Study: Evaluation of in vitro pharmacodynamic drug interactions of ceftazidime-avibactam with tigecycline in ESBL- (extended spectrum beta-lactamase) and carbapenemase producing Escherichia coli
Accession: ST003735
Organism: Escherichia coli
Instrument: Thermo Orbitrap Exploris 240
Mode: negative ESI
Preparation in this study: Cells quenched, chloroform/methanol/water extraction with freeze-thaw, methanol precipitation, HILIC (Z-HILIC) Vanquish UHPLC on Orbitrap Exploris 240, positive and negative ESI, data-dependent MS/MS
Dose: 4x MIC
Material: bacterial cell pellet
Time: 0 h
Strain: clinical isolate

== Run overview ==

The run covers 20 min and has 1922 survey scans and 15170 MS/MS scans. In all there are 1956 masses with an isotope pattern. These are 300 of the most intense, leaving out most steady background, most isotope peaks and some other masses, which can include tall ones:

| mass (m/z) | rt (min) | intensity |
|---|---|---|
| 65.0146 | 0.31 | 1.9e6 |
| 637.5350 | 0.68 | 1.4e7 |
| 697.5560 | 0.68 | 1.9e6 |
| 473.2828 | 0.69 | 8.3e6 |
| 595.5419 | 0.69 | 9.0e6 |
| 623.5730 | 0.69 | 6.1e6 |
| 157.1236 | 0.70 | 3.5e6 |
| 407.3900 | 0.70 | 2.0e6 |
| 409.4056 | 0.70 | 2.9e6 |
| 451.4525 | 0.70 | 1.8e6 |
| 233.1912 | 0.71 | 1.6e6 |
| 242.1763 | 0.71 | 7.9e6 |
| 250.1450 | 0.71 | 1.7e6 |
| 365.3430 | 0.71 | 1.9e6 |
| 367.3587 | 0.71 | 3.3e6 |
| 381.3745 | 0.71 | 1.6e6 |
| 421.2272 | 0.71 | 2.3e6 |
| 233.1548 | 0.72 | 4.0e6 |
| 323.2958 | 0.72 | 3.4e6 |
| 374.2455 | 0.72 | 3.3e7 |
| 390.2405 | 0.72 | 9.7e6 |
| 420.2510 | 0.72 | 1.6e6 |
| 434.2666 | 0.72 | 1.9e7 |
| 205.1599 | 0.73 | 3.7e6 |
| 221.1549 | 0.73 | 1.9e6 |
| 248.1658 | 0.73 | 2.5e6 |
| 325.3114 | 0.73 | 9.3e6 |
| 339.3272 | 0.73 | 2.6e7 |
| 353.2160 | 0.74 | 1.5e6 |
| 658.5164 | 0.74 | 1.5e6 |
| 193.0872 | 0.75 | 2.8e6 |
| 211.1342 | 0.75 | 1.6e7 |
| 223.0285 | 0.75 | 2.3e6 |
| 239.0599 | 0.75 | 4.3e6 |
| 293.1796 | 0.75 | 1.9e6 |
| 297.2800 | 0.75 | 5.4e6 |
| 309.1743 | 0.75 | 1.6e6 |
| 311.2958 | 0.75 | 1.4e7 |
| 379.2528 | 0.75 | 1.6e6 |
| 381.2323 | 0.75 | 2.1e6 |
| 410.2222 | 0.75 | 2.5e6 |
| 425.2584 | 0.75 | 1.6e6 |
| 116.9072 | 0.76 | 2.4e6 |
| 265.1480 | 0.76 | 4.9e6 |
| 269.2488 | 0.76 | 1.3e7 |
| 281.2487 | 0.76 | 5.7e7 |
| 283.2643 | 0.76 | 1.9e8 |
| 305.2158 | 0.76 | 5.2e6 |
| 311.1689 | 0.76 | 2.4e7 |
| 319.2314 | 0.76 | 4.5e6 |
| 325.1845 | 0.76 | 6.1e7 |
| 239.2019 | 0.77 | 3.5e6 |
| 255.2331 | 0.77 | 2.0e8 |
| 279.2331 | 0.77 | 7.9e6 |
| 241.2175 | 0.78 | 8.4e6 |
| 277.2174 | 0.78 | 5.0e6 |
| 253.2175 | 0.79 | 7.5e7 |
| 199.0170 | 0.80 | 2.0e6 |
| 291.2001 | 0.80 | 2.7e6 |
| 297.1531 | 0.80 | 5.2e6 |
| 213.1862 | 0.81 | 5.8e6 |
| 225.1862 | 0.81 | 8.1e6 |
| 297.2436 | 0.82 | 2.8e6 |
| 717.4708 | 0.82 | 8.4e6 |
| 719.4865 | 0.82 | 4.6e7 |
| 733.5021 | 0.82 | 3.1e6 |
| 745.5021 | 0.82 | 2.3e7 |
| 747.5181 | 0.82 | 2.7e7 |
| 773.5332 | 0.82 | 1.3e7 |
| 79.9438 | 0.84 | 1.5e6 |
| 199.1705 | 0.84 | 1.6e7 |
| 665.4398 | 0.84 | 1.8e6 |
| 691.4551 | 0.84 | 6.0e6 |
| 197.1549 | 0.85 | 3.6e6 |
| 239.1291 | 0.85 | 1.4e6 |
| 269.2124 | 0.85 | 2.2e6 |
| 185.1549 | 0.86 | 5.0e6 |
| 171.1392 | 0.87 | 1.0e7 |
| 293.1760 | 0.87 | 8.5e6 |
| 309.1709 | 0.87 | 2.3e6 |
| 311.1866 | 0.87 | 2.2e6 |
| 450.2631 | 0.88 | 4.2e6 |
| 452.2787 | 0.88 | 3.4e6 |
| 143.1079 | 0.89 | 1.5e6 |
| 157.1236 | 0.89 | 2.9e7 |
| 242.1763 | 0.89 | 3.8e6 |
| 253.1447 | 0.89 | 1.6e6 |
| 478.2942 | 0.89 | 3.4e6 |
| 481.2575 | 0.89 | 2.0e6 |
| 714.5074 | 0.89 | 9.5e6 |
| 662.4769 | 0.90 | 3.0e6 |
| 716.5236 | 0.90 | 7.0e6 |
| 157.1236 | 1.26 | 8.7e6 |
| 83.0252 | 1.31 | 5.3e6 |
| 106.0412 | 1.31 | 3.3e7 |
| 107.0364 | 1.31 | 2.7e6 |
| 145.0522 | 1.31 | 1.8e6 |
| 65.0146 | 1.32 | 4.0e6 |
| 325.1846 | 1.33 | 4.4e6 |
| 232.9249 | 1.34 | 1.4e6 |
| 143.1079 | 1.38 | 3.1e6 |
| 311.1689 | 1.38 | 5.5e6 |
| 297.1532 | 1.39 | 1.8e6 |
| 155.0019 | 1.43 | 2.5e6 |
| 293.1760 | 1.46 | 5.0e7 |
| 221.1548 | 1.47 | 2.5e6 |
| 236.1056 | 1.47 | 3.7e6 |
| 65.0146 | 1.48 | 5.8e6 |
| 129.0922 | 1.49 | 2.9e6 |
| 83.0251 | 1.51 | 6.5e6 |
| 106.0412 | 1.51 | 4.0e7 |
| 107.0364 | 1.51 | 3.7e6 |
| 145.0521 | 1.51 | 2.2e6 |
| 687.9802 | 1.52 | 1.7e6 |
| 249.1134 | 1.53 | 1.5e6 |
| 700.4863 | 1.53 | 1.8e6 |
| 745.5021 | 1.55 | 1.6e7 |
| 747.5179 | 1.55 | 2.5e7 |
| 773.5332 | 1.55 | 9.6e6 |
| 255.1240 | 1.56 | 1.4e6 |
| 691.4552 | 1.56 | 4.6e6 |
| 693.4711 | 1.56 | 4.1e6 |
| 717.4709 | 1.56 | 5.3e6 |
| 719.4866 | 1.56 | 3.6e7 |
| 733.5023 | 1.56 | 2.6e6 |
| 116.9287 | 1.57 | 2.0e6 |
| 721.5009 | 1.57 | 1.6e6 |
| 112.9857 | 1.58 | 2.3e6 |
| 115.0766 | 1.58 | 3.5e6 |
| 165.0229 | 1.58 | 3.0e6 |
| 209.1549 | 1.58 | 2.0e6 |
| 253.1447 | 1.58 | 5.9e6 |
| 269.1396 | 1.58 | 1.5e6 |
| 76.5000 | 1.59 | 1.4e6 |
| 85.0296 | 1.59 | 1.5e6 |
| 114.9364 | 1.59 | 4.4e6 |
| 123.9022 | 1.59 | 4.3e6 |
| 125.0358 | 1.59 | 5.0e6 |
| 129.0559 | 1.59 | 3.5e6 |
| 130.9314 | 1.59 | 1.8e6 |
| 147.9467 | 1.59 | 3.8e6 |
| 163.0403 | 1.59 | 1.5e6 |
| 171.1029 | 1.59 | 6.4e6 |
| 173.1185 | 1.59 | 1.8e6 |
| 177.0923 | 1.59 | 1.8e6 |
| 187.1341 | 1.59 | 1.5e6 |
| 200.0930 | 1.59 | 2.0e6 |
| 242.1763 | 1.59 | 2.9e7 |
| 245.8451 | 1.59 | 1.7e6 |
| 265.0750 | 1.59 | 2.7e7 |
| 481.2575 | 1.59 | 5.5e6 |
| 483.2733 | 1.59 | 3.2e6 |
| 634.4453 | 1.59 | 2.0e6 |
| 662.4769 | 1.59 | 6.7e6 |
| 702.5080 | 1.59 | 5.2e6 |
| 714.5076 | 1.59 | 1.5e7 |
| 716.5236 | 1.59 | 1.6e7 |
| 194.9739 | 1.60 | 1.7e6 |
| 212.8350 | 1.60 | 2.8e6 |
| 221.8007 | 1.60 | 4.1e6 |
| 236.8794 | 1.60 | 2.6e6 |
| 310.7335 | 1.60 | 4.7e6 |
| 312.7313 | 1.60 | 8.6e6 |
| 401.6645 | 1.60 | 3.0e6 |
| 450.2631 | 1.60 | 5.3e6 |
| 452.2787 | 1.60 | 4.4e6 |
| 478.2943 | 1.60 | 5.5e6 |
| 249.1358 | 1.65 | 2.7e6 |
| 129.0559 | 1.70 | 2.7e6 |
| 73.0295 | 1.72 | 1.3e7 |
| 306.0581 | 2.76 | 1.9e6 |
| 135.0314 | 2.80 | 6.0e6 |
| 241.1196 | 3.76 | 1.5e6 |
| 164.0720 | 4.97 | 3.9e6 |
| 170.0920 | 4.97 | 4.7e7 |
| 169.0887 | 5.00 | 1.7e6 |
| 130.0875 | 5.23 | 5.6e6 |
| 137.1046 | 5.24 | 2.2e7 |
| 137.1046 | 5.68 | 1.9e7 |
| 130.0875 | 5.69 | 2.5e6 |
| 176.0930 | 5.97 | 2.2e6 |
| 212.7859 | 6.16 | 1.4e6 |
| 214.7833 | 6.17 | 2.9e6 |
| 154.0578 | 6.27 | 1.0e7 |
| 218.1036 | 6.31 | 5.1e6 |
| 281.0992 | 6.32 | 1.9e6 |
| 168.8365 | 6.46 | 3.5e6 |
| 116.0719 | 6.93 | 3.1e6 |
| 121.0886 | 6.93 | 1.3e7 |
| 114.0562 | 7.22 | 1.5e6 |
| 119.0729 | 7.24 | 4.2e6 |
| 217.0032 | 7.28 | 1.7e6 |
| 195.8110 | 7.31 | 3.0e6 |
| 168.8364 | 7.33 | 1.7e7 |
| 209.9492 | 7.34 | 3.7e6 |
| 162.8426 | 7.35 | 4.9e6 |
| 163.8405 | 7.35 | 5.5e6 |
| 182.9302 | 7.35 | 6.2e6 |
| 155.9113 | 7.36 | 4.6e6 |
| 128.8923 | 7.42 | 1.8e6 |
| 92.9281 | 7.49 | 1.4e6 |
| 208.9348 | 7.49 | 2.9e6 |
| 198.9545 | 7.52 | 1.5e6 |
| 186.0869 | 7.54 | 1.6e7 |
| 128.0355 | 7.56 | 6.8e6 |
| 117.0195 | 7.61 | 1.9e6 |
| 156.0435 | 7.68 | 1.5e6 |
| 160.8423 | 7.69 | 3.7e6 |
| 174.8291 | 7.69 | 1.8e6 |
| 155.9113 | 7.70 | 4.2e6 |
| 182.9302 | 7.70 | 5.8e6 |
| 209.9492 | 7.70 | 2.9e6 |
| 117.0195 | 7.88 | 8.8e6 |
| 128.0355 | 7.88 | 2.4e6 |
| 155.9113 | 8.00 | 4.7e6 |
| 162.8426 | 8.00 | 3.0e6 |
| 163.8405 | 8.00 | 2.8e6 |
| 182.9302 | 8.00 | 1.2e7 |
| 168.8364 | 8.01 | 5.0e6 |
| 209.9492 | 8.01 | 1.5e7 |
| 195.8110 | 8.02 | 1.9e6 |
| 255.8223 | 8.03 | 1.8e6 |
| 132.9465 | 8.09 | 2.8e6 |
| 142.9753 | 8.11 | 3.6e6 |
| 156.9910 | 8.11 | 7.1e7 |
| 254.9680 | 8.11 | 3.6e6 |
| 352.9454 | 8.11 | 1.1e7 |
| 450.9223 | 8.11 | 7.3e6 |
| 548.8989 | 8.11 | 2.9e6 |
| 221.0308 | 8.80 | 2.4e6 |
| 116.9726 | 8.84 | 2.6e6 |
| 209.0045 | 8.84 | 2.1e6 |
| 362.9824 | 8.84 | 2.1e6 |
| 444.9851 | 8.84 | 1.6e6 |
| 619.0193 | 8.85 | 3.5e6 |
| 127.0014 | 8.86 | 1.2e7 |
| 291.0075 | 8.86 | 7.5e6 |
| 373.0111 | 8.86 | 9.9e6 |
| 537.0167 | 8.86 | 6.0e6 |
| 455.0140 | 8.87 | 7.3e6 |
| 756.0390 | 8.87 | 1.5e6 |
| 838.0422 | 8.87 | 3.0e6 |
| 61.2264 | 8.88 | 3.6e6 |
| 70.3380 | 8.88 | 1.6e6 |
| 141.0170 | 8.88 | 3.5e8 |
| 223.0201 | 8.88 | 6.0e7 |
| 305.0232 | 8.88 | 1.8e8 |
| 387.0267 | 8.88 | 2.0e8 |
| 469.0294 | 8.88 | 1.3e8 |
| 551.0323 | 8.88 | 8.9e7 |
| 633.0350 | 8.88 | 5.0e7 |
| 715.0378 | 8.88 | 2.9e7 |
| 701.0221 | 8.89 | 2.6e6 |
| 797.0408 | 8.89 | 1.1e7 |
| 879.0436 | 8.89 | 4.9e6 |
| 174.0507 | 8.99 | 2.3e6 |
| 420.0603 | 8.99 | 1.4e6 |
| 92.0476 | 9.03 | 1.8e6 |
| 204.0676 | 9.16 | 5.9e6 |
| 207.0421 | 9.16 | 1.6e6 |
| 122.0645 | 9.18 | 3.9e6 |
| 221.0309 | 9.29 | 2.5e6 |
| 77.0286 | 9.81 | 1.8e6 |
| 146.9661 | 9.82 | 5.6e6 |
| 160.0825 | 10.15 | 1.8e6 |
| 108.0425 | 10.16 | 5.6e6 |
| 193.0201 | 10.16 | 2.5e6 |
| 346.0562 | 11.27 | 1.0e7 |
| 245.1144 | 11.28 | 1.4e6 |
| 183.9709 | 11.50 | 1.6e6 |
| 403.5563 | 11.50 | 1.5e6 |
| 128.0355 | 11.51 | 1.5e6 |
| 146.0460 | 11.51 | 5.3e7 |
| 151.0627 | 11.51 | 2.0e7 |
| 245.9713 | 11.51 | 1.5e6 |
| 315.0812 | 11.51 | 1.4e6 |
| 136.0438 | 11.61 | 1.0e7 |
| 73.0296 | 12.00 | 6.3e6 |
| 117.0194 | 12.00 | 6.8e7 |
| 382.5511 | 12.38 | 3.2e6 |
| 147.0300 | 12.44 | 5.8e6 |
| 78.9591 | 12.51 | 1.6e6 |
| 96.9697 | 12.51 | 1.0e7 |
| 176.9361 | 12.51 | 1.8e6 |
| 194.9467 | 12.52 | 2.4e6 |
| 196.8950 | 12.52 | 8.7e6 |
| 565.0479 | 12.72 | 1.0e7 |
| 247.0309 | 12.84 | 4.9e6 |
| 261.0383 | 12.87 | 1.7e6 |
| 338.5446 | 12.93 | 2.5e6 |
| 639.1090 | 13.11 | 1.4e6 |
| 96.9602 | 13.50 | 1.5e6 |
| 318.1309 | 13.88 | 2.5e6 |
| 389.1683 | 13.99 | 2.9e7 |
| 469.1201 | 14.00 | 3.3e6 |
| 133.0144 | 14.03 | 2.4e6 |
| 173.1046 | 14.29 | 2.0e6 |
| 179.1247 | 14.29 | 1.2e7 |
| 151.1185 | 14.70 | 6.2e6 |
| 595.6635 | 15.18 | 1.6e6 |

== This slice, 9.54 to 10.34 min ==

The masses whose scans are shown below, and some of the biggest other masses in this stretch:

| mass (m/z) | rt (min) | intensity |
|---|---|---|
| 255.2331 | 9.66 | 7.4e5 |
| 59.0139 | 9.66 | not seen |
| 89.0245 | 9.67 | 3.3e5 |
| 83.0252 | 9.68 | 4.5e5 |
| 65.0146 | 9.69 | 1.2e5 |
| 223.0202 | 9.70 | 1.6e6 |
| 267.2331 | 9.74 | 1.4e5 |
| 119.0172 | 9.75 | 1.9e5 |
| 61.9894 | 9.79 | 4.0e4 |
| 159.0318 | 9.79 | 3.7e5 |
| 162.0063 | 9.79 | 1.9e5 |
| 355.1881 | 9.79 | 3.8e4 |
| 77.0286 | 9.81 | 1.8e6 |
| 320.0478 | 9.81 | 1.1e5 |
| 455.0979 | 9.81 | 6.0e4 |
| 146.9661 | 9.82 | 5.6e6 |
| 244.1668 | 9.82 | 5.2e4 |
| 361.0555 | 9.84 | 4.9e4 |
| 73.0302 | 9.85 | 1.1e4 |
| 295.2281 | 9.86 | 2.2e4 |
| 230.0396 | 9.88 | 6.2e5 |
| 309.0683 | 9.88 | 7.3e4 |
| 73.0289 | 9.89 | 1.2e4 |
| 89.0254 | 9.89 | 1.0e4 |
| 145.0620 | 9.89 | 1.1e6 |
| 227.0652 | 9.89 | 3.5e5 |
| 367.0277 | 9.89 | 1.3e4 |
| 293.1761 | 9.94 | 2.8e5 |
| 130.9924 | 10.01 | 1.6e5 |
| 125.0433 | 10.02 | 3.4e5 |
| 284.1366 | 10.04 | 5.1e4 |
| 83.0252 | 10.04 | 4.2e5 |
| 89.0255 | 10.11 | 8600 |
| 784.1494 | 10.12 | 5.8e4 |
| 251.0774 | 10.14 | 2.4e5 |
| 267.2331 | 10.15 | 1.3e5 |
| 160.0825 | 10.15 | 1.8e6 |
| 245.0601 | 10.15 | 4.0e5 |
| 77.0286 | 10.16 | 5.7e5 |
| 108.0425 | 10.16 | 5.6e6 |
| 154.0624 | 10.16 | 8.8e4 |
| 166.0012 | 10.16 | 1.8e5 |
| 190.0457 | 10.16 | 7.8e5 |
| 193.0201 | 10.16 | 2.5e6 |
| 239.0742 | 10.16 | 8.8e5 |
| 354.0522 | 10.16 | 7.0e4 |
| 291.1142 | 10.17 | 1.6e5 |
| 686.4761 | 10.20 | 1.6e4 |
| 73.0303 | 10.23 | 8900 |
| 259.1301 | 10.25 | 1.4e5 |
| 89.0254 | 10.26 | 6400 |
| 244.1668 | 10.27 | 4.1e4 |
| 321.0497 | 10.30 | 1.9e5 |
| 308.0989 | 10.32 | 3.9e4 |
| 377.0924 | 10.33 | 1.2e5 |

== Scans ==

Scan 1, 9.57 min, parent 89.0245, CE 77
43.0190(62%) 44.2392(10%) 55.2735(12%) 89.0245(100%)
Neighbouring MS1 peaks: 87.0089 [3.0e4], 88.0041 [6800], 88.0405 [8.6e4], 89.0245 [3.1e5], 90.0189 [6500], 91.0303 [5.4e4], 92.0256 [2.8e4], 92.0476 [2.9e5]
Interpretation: Composition C3H5O3-; not identified further. This scan alone may not settle the call. Estimated probability 0.98.
Assigned peaks:
43.0190 C2H3O- (loss of CH2O2)
89.0245 precursor

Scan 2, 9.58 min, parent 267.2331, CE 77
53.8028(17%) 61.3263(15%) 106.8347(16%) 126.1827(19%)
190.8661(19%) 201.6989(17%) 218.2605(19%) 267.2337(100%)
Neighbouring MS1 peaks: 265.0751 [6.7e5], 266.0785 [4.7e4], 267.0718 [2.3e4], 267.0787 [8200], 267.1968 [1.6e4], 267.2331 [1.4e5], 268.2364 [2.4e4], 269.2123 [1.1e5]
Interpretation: Best ion formula, uncertain: C17H31O2-. This scan alone may not settle the call. Some main peaks are unassigned, so the spectrum may be mixed.

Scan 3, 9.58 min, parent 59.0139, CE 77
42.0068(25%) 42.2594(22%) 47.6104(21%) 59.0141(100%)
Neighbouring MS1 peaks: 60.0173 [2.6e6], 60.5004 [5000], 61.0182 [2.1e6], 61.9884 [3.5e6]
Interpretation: Composition C2H3O2-; not identified further. This scan alone may not settle the call.

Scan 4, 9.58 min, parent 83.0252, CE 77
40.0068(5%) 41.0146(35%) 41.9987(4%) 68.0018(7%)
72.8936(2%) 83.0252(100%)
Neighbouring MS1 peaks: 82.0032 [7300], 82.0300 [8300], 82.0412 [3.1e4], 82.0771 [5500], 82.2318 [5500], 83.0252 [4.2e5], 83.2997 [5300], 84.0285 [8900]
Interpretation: Ion C3H3N2O-, likely [M-H]- of C3H4N2O; structure open. Estimated probability 0.98.
Assigned peaks:
41.9987 CNO- (loss of C2H3N)
68.0018 C2N2O-•
83.0252 precursor
Chance of each structure for C3H4N2O [M-H]-:
N-cyanoacetamide, CC(=O)NC#N, p=0.43
none of these, p=0.57

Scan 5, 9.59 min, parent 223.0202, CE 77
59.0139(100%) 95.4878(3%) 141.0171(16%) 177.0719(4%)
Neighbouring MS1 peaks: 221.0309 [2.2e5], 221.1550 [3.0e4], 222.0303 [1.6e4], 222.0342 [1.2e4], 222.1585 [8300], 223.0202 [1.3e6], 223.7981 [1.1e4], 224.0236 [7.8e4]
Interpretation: Likely salt cluster ion: C6H9O6Na2-. Estimated probability 0.97.

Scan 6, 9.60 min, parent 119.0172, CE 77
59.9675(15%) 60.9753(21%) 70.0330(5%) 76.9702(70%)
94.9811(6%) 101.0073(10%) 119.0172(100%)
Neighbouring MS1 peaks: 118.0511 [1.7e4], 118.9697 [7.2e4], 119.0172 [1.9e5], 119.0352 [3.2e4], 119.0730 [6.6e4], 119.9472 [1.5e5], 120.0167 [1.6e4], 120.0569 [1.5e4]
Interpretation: Best ion formula, uncertain: C4H7O2S-. Estimated probability 0.51.
Assigned peaks:
60.9753 CHOS- (loss of C3H6O)
76.9702 CHO2S- (loss of C3H6)
101.0073 C4H5OS- (loss of H2O)
119.0172 precursor

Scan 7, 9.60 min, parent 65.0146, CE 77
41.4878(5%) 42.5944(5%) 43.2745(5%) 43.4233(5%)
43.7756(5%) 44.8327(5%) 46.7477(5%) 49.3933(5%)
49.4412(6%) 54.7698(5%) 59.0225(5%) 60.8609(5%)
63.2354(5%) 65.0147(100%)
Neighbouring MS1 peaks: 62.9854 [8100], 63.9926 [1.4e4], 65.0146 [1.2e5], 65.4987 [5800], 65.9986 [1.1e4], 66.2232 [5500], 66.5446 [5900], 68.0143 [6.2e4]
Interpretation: Best ion formula, uncertain: C3HN2-.

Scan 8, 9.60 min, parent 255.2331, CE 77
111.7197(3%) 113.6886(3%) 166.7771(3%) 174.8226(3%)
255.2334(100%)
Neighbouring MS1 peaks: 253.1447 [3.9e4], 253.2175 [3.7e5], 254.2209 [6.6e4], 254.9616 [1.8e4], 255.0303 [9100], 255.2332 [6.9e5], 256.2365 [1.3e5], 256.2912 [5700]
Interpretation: Best ion formula, uncertain: C16H31O2-. This scan alone may not settle the call.

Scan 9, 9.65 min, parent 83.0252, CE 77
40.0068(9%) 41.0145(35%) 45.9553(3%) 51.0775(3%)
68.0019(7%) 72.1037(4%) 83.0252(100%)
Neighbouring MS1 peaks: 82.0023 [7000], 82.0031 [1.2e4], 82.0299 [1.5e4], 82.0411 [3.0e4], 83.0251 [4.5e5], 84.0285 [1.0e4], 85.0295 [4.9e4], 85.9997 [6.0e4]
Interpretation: Ion C3H3N2O-, likely [M-H]- of C3H4N2O; structure open. Estimated probability 0.97.
Assigned peaks:
68.0019 C2N2O-•
83.0252 precursor
Chance of each structure for C3H4N2O [M-H]-:
N-cyanoacetamide, CC(=O)NC#N, p=0.43
none of these, p=0.57

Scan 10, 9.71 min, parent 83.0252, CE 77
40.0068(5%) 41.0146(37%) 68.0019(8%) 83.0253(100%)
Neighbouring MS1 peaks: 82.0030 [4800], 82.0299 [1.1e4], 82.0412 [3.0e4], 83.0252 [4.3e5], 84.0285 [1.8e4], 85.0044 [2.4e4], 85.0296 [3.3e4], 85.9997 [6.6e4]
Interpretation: Ion C3H3N2O-, likely [M-H]- of C3H4N2O; structure open. Estimated probability 0.99.
Assigned peaks:
68.0019 C2N2O-•
83.0253 precursor
Chance of each structure for C3H4N2O [M-H]-:
N-cyanoacetamide, CC(=O)NC#N, p=0.43
none of these, p=0.57

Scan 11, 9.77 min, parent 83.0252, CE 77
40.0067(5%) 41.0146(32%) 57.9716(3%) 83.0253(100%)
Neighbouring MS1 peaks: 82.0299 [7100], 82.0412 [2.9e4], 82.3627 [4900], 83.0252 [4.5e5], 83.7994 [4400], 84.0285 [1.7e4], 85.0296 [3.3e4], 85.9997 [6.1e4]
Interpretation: Composition C3H3N2O-; not identified further. Estimated probability 1.00.
Chance of each structure for C3H4N2O [M-H]-:
1,3-Dihydroimidazol-2-one, O=c1[nH]cc[nH]1, p=0.11
none of these, p=0.89

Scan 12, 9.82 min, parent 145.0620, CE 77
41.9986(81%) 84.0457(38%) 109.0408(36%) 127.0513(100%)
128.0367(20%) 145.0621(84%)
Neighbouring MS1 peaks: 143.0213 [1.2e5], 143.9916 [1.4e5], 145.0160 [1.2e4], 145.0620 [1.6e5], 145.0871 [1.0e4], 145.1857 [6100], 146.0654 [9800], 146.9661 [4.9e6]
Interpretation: Composition C5H9N2O3-; not identified further. Estimated probability 1.00.
Assigned peaks:
41.9986 CNO-
84.0457 C4H6NO- (loss of CH3NO2)
109.0408 C5H5N2O- (loss of 2 H2O)
127.0513 C5H7N2O2- (loss of H2O)
145.0621 precursor

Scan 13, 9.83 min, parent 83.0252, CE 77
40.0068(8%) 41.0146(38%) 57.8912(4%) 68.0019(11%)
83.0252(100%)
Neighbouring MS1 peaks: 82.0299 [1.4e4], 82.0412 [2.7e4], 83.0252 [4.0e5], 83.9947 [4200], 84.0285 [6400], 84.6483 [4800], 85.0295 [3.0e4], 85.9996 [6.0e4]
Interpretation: Ion C3H3N2O-, likely [M-H]- of C3H4N2O; structure open. Estimated probability 0.99.
Assigned peaks:
68.0019 C2N2O-•
83.0252 precursor
Chance of each structure for C3H4N2O [M-H]-:
N-cyanoacetamide, CC(=O)NC#N, p=0.43
none of these, p=0.57

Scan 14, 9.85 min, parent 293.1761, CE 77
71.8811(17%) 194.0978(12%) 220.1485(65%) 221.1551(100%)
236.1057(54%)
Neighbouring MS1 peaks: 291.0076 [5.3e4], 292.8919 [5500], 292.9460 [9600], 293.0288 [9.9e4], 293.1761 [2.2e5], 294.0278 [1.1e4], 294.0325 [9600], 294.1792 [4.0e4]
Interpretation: Composition C17H25O4-; not identified further. Estimated probability 1.00.
Assigned peaks:
221.1551 C14H21O2- (loss of C3H4O2)
236.1057 C13H16O4-•

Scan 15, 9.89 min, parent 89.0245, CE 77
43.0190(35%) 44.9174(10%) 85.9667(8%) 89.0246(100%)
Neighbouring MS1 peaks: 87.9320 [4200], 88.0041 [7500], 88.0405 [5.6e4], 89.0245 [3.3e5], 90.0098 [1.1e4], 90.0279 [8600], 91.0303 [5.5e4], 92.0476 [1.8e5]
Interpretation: Composition C3H5O3-; not identified further. Estimated probability 1.00.
Assigned peaks:
43.0190 C2H3O- (loss of CH2O2)
89.0246 precursor

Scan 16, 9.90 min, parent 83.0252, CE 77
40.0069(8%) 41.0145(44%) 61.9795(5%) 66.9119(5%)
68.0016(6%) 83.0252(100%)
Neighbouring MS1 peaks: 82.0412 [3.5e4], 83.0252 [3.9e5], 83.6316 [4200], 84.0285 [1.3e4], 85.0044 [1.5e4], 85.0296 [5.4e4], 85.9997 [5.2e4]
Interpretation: Ion C3H3N2O-, likely [M-H]- of C3H4N2O; structure open. Estimated probability 0.98.
Assigned peaks:
68.0016 C2N2O-•
83.0252 precursor
Chance of each structure for C3H4N2O [M-H]-:
N-cyanoacetamide, CC(=O)NC#N, p=0.43
none of these, p=0.57

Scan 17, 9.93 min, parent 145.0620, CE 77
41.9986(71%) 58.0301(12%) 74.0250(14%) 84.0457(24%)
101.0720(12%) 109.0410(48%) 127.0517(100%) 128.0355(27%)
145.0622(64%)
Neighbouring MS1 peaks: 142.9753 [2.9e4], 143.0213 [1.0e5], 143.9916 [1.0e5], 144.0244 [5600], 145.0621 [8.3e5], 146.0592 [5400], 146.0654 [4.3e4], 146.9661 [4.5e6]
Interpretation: Composition C5H9N2O3-; not identified further. Estimated probability 1.00.
Assigned peaks:
41.9986 CNO-
58.0301 C2H4NO- (loss of C3H5NO2)
74.0250 C2H4NO2- (loss of C3H5NO)
84.0457 C4H6NO- (loss of CH3NO2)
101.0720 C4H9N2O- (loss of CO2)
109.0410 C5H5N2O- (loss of 2 H2O)
127.0517 C5H7N2O2- (loss of H2O)
128.0355 C5H6NO3- (loss of NH3)
145.0622 precursor

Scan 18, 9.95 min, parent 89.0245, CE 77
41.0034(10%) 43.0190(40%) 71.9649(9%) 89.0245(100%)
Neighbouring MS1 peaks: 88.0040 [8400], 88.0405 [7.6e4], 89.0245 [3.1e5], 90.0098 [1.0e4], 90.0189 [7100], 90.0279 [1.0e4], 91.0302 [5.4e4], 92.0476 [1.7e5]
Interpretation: Composition C3H5O3-; not identified further. Estimated probability 1.00.
Assigned peaks:
41.0034 C2HO- (loss of CH4O2)
43.0190 C2H3O- (loss of CH2O2)
89.0245 precursor

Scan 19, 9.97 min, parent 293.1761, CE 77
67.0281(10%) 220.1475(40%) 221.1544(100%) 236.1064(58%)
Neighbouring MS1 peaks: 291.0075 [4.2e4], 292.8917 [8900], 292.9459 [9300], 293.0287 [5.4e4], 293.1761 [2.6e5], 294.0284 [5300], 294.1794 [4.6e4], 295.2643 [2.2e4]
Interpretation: Ion C17H25O4-, likely [M-H]- of C17H26O4; structure open. Estimated probability 0.97.
Assigned peaks:
220.1475 C14H20O2-•
221.1544 C14H21O2- (loss of C3H4O2)
236.1064 C13H16O4-•
Chance of each structure for C17H26O4 [M-H]-:
CC(C)(C)C1=CC(O)(CCC(=O)O)C=C(C(C)(C)C)C1=O, p=0.36
CCOC(=O)C1=CC(O)(C(C)(C)C)C(=O)C(C(C)(C)C)=C1, p=0.04
(3,5-ditert-butyl-4-hydroxyphenyl) 3-hydroxypropanoate, CC(C)(C)c1cc(OC(=O)CCO)cc(C(C)(C)C)c1O, p=0.04
none of these, p=0.56

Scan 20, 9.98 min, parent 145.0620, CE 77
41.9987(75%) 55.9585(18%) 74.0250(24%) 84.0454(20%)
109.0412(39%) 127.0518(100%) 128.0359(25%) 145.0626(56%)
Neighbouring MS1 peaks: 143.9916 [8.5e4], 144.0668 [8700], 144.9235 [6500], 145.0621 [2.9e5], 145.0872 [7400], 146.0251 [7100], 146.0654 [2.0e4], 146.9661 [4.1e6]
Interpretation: C5H10N2O3, [M-H]-: Glutamine or an isomer (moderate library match). N=C(O)CCC(N)C(=O)O Alternative with the same formula: Ala-gly (CC(N)C(O)=NCC(=O)O).
Assigned peaks:
74.0250 C2H4NO2- (loss of C3H5NO)
84.0454 C4H6NO- (loss of CH3NO2)
109.0412 C5H5N2O- (loss of 2 H2O)
127.0518 C5H7N2O2- (loss of H2O)
128.0359 C5H6NO3- (loss of NH3)
145.0626 precursor

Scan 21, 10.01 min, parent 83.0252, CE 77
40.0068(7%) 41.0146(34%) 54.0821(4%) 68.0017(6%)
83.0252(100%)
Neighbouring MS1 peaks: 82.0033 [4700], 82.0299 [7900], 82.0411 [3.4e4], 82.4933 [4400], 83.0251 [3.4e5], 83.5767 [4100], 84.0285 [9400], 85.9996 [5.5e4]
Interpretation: Ion C3H3N2O-, likely [M-H]- of C3H4N2O; structure open. Estimated probability 0.99.
Assigned peaks:
68.0017 C2N2O-•
83.0252 precursor
Chance of each structure for C3H4N2O [M-H]-:
N-cyanoacetamide, CC(=O)NC#N, p=0.43
none of these, p=0.57

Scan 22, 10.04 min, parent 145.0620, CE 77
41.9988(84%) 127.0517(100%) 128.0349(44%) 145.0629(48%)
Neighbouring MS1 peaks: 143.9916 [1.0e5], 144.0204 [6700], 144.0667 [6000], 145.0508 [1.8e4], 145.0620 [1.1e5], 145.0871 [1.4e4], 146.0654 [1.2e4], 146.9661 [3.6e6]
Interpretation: Composition C5H9N2O3-; not identified further. Estimated probability 1.00.
Assigned peaks:
41.9988 CNO-
127.0517 C5H7N2O2- (loss of H2O)
128.0349 C5H6NO3- (loss of NH3)
145.0629 precursor

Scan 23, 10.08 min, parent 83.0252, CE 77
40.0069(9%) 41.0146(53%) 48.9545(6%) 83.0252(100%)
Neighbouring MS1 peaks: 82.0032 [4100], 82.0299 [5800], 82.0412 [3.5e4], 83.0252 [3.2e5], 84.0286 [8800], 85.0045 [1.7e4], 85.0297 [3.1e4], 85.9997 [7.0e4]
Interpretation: Composition C3H3N2O-; not identified further. Estimated probability 1.00.
Chance of each structure for C3H4N2O [M-H]-:
1,3-Dihydroimidazol-2-one, O=c1[nH]cc[nH]1, p=0.11
none of these, p=0.89

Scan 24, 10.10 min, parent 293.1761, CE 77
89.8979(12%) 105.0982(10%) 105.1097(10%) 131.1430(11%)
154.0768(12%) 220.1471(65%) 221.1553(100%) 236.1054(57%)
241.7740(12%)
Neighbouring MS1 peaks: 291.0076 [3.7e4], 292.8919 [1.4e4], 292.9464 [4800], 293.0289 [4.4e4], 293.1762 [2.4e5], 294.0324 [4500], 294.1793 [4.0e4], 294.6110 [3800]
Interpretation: Ion C17H25O4-, likely [M-H]- of C17H26O4; structure open. Estimated probability 0.94.
Assigned peaks:
220.1471 C14H20O2-•
221.1553 C14H21O2- (loss of C3H4O2)
236.1054 C13H16O4-•
Chance of each structure for C17H26O4 [M-H]-:
CC(C)(C)C1=CC(O)(CCC(=O)O)C=C(C(C)(C)C)C1=O, p=0.11
(3,5-ditert-butyl-4-hydroxyphenyl) 3-hydroxypropanoate, CC(C)(C)c1cc(OC(=O)CCO)cc(C(C)(C)C)c1O, p=0.08
none of these, p=0.81

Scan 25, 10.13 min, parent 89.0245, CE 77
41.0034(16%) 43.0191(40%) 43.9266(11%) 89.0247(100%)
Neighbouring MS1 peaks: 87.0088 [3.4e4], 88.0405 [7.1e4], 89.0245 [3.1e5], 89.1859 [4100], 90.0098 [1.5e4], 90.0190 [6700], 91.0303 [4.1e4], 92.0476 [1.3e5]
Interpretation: Composition C3H5O3-; not identified further. Estimated probability 1.00.
Assigned peaks:
41.0034 C2HO- (loss of CH4O2)
43.0191 C2H3O- (loss of CH2O2)
89.0247 precursor

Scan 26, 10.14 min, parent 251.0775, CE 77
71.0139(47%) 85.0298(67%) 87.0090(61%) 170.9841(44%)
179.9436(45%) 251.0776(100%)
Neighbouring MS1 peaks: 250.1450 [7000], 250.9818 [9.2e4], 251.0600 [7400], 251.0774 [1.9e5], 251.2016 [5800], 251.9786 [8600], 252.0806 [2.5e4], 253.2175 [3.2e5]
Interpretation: Composition C9H15O8-; not identified further. Estimated probability 0.97.
Assigned peaks:
71.0139 C3H3O2-
85.0298 C4H5O2-
87.0090 C3H3O3-
251.0776 precursor

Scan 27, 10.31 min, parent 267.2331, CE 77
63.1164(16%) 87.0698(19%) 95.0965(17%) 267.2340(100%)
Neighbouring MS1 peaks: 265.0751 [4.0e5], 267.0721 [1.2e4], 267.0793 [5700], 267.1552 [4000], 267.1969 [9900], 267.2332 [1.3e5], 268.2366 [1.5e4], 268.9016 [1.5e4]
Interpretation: Best ion formula, uncertain: C17H31O2-. This scan alone may not settle the call.

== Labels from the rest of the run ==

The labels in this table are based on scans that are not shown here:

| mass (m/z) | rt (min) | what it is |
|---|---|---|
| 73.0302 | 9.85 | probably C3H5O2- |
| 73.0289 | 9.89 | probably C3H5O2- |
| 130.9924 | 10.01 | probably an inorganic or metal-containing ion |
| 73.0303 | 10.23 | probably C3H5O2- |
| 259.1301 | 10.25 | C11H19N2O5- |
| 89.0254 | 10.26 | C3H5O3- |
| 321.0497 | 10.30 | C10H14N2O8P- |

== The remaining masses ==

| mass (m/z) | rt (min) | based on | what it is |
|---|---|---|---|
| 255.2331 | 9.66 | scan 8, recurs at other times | tentatively C16H31O2- (perhaps background, or a peak's tail) |
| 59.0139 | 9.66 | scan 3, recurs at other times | probably C2H3O2- (not in the survey scan, so doubtful) (perhaps background, or a peak's tail) |
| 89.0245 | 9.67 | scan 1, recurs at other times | probably C3H5O3- (perhaps background, or a peak's tail) |
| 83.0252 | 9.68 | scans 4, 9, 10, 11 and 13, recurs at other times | probably C3H4N2O [M-H]- (perhaps background, or a peak's tail) |
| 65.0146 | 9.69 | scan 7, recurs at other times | tentatively C3HN2- (perhaps background, or a peak's tail) |
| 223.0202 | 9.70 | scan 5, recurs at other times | probably a salt cluster ion (perhaps background, or a peak's tail) |
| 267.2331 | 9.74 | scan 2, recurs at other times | tentatively C17H31O2- (the spectrum may be mixed) (perhaps background, or a peak's tail) |
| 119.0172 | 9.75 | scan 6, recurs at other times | tentatively C4H7O2S- (perhaps background, or a peak's tail) |
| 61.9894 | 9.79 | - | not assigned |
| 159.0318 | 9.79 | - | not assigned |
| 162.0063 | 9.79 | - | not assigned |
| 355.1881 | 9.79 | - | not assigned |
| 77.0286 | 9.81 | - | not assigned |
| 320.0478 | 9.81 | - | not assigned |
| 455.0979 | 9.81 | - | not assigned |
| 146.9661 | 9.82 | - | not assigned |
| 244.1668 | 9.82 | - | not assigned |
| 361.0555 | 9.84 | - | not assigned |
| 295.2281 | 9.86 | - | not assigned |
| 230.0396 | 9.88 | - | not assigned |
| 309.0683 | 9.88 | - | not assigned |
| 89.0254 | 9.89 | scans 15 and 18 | C3H5O3- |
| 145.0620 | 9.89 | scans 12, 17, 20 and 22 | tentatively Glutamine or an isomer, C5H10N2O3 [M-H]- |
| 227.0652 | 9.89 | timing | probably [M-H+CH3COONa]- of the molecule that gives 145.0620 (tentatively Glutamine or an isomer) |
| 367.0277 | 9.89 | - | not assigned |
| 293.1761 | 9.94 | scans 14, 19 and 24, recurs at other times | probably C17H26O4 [M-H]- (perhaps background, or a peak's tail) |
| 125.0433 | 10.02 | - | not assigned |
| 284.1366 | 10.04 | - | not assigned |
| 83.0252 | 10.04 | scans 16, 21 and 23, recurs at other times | probably C3H4N2O [M-H]- (perhaps background, or a peak's tail) |
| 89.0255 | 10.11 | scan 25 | C3H5O3- |
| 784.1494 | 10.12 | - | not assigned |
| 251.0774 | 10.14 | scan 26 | C9H15O8- |
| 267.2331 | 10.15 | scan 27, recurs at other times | tentatively C17H31O2- (perhaps background, or a peak's tail) |
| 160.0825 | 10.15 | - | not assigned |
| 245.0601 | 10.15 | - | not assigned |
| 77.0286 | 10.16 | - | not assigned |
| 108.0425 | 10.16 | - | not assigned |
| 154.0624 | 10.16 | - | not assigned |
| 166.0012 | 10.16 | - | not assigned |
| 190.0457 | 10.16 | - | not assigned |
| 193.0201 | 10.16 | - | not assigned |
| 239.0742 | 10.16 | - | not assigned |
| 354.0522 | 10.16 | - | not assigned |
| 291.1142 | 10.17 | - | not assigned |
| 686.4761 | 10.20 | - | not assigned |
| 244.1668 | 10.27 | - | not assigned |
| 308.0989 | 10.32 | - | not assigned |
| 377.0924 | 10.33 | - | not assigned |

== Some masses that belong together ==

- At 9.89 min, 2 masses probably come from one molecule, tentatively Glutamine or an isomer (C5H10N2O3): 145.0620 [M-H]- and 227.0652 [M-H+CH3COONa]-.